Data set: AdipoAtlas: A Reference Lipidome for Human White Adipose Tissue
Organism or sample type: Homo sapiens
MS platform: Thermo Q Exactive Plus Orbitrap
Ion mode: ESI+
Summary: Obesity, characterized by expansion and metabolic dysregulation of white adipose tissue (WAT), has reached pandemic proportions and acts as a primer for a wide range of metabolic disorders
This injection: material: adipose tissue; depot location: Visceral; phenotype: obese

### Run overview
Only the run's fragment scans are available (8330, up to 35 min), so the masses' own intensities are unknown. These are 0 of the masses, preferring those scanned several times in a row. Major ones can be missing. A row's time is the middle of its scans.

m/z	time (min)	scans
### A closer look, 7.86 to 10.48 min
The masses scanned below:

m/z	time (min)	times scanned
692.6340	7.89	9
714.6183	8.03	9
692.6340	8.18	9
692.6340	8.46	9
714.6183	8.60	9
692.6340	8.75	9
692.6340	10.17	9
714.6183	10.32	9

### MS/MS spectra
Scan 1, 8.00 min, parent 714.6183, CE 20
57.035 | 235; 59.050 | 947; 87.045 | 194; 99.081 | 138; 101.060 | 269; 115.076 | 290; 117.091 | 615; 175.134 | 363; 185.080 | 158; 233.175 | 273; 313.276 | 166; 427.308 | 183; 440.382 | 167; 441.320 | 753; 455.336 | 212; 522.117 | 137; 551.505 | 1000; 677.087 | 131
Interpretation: Ion formula probably C47H81NNaO2+. This ion alone may not settle the call. (p = 0.61).
Fragment ions:
  57.035 C3H5O+
  59.050 C3H7O+
  87.045 C4H7O2+
  99.081 C6H11O+
  101.060 C5H9O2+
  115.076 C6H11O2+
  117.091 C6H13O2+

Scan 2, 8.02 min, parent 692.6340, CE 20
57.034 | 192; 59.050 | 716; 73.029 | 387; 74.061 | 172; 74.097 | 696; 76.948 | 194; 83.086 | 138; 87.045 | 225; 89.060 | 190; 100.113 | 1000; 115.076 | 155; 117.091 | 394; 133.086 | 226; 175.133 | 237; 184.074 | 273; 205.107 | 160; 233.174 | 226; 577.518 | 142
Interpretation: Ion formula probably C47H82NO2+. (p = 0.55).
Fragment ions:
  57.034 C3H5O+
  59.050 C3H7O+
  73.029 C3H5O2+
  83.086 C6H11+
  87.045 C4H7O2+
  115.076 C6H11O2+
  117.091 C6H13O2+

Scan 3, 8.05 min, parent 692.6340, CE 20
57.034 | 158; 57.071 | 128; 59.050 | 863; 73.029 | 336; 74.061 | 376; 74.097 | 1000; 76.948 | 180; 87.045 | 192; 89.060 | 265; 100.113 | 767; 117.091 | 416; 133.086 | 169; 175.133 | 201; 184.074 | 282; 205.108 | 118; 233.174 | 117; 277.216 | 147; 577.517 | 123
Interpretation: Ion formula probably C47H82NO2+. (p = 0.55).
Fragment ions:
  57.034 C3H5O+
  57.071 C4H9+
  59.050 C3H7O+
  73.029 C3H5O2+
  87.045 C4H7O2+
  117.091 C6H13O2+
  277.216 C18H29O2+

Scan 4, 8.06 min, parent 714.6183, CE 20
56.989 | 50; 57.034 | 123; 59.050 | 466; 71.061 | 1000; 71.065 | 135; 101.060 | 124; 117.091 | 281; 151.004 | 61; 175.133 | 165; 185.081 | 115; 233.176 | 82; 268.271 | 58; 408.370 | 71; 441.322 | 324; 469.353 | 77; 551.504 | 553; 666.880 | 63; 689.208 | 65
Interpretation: Ion formula probably C47H81NNaO2+. This ion alone may not settle the call. (p = 0.54).
Fragment ions:
  57.034 C3H5O+
  59.050 C3H7O+
  101.060 C5H9O2+
  117.091 C6H13O2+

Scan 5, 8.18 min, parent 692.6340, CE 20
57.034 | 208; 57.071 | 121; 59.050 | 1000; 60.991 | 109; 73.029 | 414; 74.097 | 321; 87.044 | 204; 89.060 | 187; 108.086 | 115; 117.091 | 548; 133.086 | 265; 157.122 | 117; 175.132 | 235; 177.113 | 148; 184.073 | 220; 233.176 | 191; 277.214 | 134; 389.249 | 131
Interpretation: Ion formula probably C47H82NO2+. (p = 0.56).
Fragment ions:
  57.034 C3H5O+
  57.071 C4H9+
  59.050 C3H7O+
  73.029 C3H5O2+
  87.044 C4H7O2+
  117.091 C6H13O2+
  157.122 C9H17O2+
  277.214 C18H29O2+

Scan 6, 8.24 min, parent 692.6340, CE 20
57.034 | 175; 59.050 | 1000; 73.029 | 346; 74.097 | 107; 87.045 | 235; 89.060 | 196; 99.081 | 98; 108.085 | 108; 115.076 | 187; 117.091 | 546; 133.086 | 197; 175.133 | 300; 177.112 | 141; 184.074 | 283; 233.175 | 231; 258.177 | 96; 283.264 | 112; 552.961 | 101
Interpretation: Ion formula probably C47H82NO2+. (p = 0.56).
Fragment ions:
  57.034 C3H5O+
  59.050 C3H7O+
  73.029 C3H5O2+
  87.045 C4H7O2+
  99.081 C6H11O+
  115.076 C6H11O2+
  117.091 C6H13O2+
  283.264 C18H35O2+

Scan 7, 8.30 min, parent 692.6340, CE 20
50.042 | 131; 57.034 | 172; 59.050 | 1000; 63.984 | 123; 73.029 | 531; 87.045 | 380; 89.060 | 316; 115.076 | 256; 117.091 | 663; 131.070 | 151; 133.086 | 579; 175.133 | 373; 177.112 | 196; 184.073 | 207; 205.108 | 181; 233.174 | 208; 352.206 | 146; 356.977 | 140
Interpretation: Ion formula probably C47H82NO2+. (p = 0.56).
Chance of each structure for C47H78O2 [M+NH4]+:
  CCCCCC=CCC=CCC=CCCCCC(=O)OC1CCC2(C)C(=CCC3C2CCC2(C)C(C(C)CCC(CC)C(C)C)CCC32)C1 0.06
  CCCCCC=CCC=CCC=CCC=CCCCC(=O)OC1CCC2(C)C(CCC3C2CCC2(C)C(C(C)CCCC(C)C)CCC32)C1 0.05
  none of these 0.89
Fragment ions:
  57.034 C3H5O+
  59.050 C3H7O+
  73.029 C3H5O2+
  87.045 C4H7O2+
  115.076 C6H11O2+
  117.091 C6H13O2+

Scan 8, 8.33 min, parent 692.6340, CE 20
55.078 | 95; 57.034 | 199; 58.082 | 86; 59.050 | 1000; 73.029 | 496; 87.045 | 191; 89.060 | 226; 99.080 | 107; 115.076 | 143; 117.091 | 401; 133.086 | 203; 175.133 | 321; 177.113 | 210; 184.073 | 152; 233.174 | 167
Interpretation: Ion formula probably C47H82NO2+. (p = 0.56).
Chance of each structure for C47H78O2 [M+NH4]+:
  CCCCCC=CCC=CCC=CCCCCC(=O)OC1CCC2(C)C(=CCC3C2CCC2(C)C(C(C)CCC(CC)C(C)C)CCC32)C1 0.06
  CCCCCC=CCC=CCC=CCC=CCCCC(=O)OC1CCC2(C)C(CCC3C2CCC2(C)C(C(C)CCCC(C)C)CCC32)C1 0.05
  none of these 0.89
Fragment ions:
  57.034 C3H5O+
  59.050 C3H7O+
  73.029 C3H5O2+
  87.045 C4H7O2+
  99.080 C6H11O+
  115.076 C6H11O2+
  117.091 C6H13O2+

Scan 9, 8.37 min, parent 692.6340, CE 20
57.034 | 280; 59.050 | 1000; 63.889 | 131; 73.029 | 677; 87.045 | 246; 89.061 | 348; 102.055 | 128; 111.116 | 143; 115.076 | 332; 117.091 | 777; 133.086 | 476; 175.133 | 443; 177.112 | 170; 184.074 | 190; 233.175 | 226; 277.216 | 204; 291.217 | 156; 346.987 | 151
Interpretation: Ion formula probably C47H82NO2+. (p = 0.56).
Chance of each structure for C47H78O2 [M+NH4]+:
  CCCCCC=CCC=CCC=CCCCCC(=O)OC1CCC2(C)C(=CCC3C2CCC2(C)C(C(C)CCC(CC)C(C)C)CCC32)C1 0.06
  CCCCCC=CCC=CCC=CCC=CCCCC(=O)OC1CCC2(C)C(CCC3C2CCC2(C)C(C(C)CCCC(C)C)CCC32)C1 0.05
  none of these 0.89
Fragment ions:
  57.034 C3H5O+
  59.050 C3H7O+
  73.029 C3H5O2+
  87.045 C4H7O2+
  111.116 C8H15+
  115.076 C6H11O2+
  117.091 C6H13O2+
  277.216 C18H29O2+

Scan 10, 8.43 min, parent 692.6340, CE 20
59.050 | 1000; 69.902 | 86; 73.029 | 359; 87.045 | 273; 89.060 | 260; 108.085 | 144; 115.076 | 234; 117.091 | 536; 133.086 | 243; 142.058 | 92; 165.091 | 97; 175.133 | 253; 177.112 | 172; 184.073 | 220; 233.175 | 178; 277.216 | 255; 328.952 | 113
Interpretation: Ion formula probably C47H82NO2+. (p = 0.56).
Chance of each structure for C47H78O2 [M+NH4]+:
  CCCCCC=CCC=CCC=CCCCCC(=O)OC1CCC2(C)C(=CCC3C2CCC2(C)C(C(C)CCC(CC)C(C)C)CCC32)C1 0.06
  CCCCCC=CCC=CCC=CCC=CCCCC(=O)OC1CCC2(C)C(CCC3C2CCC2(C)C(C(C)CCCC(C)C)CCC32)C1 0.05
  none of these 0.89
Fragment ions:
  59.050 C3H7O+
  73.029 C3H5O2+
  87.045 C4H7O2+
  115.076 C6H11O2+
  117.091 C6H13O2+
  165.091 C10H13O2+
  277.216 C18H29O2+

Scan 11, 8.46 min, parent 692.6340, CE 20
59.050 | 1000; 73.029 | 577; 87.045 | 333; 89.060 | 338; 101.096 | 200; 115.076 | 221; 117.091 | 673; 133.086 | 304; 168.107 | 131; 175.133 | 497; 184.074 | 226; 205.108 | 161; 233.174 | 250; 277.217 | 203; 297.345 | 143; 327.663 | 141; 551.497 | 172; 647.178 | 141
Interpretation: Ion formula probably C47H82NO2+. (p = 0.56).
Chance of each structure for C47H78O2 [M+NH4]+:
  CCCCCC=CCC=CCC=CCCCCC(=O)OC1CCC2(C)C(=CCC3C2CCC2(C)C(C(C)CCC(CC)C(C)C)CCC32)C1 0.06
  CCCCCC=CCC=CCC=CCC=CCCCC(=O)OC1CCC2(C)C(CCC3C2CCC2(C)C(C(C)CCCC(C)C)CCC32)C1 0.05
  none of these 0.89
Fragment ions:
  59.050 C3H7O+
  73.029 C3H5O2+
  87.045 C4H7O2+
  101.096 C6H13O+
  115.076 C6H11O2+
  117.091 C6H13O2+
  277.217 C18H29O2+

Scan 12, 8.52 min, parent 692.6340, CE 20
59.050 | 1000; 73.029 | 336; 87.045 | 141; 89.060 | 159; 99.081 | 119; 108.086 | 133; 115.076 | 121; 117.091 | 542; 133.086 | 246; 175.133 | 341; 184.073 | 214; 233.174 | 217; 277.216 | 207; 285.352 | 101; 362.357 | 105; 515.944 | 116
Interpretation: Ion formula probably C47H82NO2+. (p = 0.56).
Chance of each structure for C47H78O2 [M+NH4]+:
  CCCCCC=CCC=CCC=CCCCCC(=O)OC1CCC2(C)C(=CCC3C2CCC2(C)C(C(C)CCC(CC)C(C)C)CCC32)C1 0.06
  CCCCCC=CCC=CCC=CCC=CCCCC(=O)OC1CCC2(C)C(CCC3C2CCC2(C)C(C(C)CCCC(C)C)CCC32)C1 0.05
  none of these 0.89
Fragment ions:
  59.050 C3H7O+
  73.029 C3H5O2+
  87.045 C4H7O2+
  99.081 C6H11O+
  115.076 C6H11O2+
  117.091 C6H13O2+
  277.216 C18H29O2+

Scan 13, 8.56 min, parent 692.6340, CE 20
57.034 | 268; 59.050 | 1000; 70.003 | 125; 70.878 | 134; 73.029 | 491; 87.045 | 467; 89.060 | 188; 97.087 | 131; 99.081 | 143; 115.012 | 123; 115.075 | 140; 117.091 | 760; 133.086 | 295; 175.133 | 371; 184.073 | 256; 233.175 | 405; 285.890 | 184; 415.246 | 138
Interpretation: Ion formula probably C47H82NO2+. (p = 0.56).
Chance of each structure for C47H78O2 [M+NH4]+:
  CCCCCC=CCC=CCC=CCCCCC(=O)OC1CCC2(C)C(=CCC3C2CCC2(C)C(C(C)CCC(CC)C(C)C)CCC32)C1 0.06
  CCCCCC=CCC=CCC=CCC=CCCCC(=O)OC1CCC2(C)C(CCC3C2CCC2(C)C(C(C)CCCC(C)C)CCC32)C1 0.05
  none of these 0.89
Fragment ions:
  57.034 C3H5O+
  59.050 C3H7O+
  73.029 C3H5O2+
  87.045 C4H7O2+
  99.081 C6H11O+
  115.075 C6H11O2+
  117.091 C6H13O2+

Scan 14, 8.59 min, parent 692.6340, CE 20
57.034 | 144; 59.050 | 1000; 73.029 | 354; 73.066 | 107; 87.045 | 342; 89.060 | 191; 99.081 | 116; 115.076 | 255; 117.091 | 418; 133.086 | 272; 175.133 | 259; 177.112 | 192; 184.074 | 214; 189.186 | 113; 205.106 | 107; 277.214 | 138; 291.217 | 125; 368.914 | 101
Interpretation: Ion formula probably C47H82NO2+. (p = 0.56).
Chance of each structure for C47H78O2 [M+NH4]+:
  CCCCCC=CCC=CCC=CCCCCC(=O)OC1CCC2(C)C(=CCC3C2CCC2(C)C(C(C)CCC(CC)C(C)C)CCC32)C1 0.06
  CCCCCC=CCC=CCC=CCC=CCCCC(=O)OC1CCC2(C)C(CCC3C2CCC2(C)C(C(C)CCCC(C)C)CCC32)C1 0.05
  none of these 0.89
Fragment ions:
  57.034 C3H5O+
  59.050 C3H7O+
  73.029 C3H5O2+
  73.066 C4H9O+
  87.045 C4H7O2+
  99.081 C6H11O+
  115.076 C6H11O2+
  117.091 C6H13O2+
  189.186 C11H25O2+
  277.214 C18H29O2+

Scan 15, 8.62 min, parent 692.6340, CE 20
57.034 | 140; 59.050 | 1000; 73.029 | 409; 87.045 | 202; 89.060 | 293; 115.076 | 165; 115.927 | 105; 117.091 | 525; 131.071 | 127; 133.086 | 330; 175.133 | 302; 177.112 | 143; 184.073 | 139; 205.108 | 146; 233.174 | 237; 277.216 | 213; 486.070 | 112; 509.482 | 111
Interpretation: Ion formula probably C47H82NO2+. (p = 0.56).
Chance of each structure for C47H78O2 [M+NH4]+:
  CCCCCC=CCC=CCC=CCCCCC(=O)OC1CCC2(C)C(=CCC3C2CCC2(C)C(C(C)CCC(CC)C(C)C)CCC32)C1 0.06
  CCCCCC=CCC=CCC=CCC=CCCCC(=O)OC1CCC2(C)C(CCC3C2CCC2(C)C(C(C)CCCC(C)C)CCC32)C1 0.05
  none of these 0.89
Fragment ions:
  57.034 C3H5O+
  59.050 C3H7O+
  73.029 C3H5O2+
  87.045 C4H7O2+
  115.076 C6H11O2+
  117.091 C6H13O2+
  277.216 C18H29O2+

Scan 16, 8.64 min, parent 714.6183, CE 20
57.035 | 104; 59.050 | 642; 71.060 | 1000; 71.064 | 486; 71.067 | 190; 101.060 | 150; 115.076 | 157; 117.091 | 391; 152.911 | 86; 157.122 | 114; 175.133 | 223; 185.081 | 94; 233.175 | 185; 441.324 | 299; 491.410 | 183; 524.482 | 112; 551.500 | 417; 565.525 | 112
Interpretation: Ion formula probably C47H81NNaO2+. This ion alone may not settle the call. (p = 0.51).
Fragment ions:
  57.035 C3H5O+
  59.050 C3H7O+
  101.060 C5H9O2+
  115.076 C6H11O2+
  117.091 C6H13O2+
  157.122 C9H17O2+

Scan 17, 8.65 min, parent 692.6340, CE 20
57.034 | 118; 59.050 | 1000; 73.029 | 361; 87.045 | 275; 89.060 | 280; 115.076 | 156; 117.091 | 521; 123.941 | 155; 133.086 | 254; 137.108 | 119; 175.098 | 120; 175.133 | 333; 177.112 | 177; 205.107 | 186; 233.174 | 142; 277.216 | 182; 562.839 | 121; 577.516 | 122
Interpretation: Ion formula probably C47H82NO2+. (p = 0.56).
Chance of each structure for C47H78O2 [M+NH4]+:
  CCCCCC=CCC=CCC=CCCCCC(=O)OC1CCC2(C)C(=CCC3C2CCC2(C)C(C(C)CCC(CC)C(C)C)CCC32)C1 0.06
  CCCCCC=CCC=CCC=CCC=CCCCC(=O)OC1CCC2(C)C(CCC3C2CCC2(C)C(C(C)CCCC(C)C)CCC32)C1 0.05
  none of these 0.89
Fragment ions:
  57.034 C3H5O+
  59.050 C3H7O+
  73.029 C3H5O2+
  87.045 C4H7O2+
  115.076 C6H11O2+
  117.091 C6H13O2+
  277.216 C18H29O2+

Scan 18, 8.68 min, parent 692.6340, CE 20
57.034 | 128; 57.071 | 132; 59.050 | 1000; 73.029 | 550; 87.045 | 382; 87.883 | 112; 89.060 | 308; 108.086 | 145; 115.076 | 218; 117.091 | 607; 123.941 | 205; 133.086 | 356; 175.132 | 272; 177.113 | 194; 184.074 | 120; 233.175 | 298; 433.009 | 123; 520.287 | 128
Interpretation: Ion formula probably C47H82NO2+. (p = 0.56).
Fragment ions:
  57.034 C3H5O+
  57.071 C4H9+
  59.050 C3H7O+
  73.029 C3H5O2+
  87.045 C4H7O2+
  115.076 C6H11O2+
  117.091 C6H13O2+

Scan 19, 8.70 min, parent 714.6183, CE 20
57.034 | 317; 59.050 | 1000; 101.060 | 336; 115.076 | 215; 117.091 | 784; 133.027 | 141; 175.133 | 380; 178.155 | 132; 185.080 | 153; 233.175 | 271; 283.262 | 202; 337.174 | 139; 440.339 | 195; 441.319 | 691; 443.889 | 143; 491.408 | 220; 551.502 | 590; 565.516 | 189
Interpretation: Ion formula probably C47H81NNaO2+. This ion alone may not settle the call. (p = 0.61).
Fragment ions:
  57.034 C3H5O+
  59.050 C3H7O+
  101.060 C5H9O2+
  115.076 C6H11O2+
  117.091 C6H13O2+
  178.155 C10H21NNa+
  283.262 C18H35O2+

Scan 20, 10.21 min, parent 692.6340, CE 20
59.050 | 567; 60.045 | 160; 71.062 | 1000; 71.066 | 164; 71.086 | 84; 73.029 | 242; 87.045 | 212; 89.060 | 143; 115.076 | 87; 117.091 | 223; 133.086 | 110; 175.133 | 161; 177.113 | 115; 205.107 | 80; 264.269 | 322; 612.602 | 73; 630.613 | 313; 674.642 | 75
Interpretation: Ion formula probably C47H82NO2+. The call may need more than this one scan. (p = 0.63).
Fragment ions:
  59.050 C3H7O+
  71.086 C5H11+
  73.029 C3H5O2+
  87.045 C4H7O2+
  115.076 C6H11O2+
  117.091 C6H13O2+
  264.269 C18H34N+
  612.602 C42H78NO+

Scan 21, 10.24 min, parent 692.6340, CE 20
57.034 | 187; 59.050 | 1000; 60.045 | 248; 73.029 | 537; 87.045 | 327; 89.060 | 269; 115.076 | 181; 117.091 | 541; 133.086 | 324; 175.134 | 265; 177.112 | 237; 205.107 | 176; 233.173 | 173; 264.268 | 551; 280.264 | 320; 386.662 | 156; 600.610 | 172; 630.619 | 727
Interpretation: Ion formula probably C47H82NO2+. (p = 0.56).
Fragment ions:
  57.034 C3H5O+
  59.050 C3H7O+
  73.029 C3H5O2+
  87.045 C4H7O2+
  115.076 C6H11O2+
  117.091 C6H13O2+
  264.268 C18H34N+
  280.264 C18H34NO+
  600.610 C41H78NO+

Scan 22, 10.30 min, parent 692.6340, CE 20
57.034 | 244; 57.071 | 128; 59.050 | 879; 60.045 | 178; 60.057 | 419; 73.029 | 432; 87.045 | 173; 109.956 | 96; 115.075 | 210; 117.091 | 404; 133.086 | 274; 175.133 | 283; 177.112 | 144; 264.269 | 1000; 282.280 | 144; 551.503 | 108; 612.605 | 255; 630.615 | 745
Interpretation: Ion formula probably C47H82NO2+. A better scan would help confirm this. (p = 0.68).
Fragment ions:
  57.034 C3H5O+
  57.071 C4H9+
  59.050 C3H7O+
  73.029 C3H5O2+
  87.045 C4H7O2+
  115.075 C6H11O2+
  117.091 C6H13O2+
  264.269 C18H34N+
  282.280 C18H36NO+
  612.605 C42H78NO+

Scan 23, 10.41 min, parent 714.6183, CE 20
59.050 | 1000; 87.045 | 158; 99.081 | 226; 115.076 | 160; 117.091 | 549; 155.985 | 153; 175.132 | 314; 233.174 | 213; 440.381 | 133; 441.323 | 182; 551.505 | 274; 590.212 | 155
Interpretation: Ion formula probably C47H81NNaO2+. This ion alone may not settle the call. (p = 0.58).
Fragment ions:
  59.050 C3H7O+
  87.045 C4H7O2+
  99.081 C6H11O+
  115.076 C6H11O2+
  117.091 C6H13O2+

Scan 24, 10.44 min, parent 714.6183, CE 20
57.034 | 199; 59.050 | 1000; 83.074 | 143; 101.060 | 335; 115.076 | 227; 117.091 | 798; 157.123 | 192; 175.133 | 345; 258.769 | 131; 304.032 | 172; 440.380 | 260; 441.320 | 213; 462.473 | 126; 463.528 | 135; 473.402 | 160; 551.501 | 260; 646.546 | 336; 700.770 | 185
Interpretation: Ion formula probably C47H81NNaO2+. This ion alone may not settle the call. (p = 0.55).
Fragment ions:
  57.034 C3H5O+
  59.050 C3H7O+
  101.060 C5H9O2+
  115.076 C6H11O2+
  117.091 C6H13O2+
  157.123 C9H17O2+

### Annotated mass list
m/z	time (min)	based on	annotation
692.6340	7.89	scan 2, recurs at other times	tentatively C47H82NO2+ (perhaps background, or a peak's tail)
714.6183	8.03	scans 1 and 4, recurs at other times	tentatively C47H81NNaO2+ (perhaps background, or a peak's tail)
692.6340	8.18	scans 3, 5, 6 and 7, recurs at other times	tentatively C47H82NO2+ (perhaps background, or a peak's tail)
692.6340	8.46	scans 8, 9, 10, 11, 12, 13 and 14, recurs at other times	tentatively C47H82NO2+ (perhaps background, or a peak's tail)
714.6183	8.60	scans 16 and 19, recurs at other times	tentatively C47H81NNaO2+ (perhaps background, or a peak's tail)
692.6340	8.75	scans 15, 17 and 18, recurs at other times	tentatively C47H82NO2+ (perhaps background, or a peak's tail)
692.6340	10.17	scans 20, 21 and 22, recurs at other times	tentatively C47H82NO2+ (perhaps background, or a peak's tail)
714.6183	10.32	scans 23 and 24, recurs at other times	tentatively C47H81NNaO2+ (perhaps background, or a peak's tail)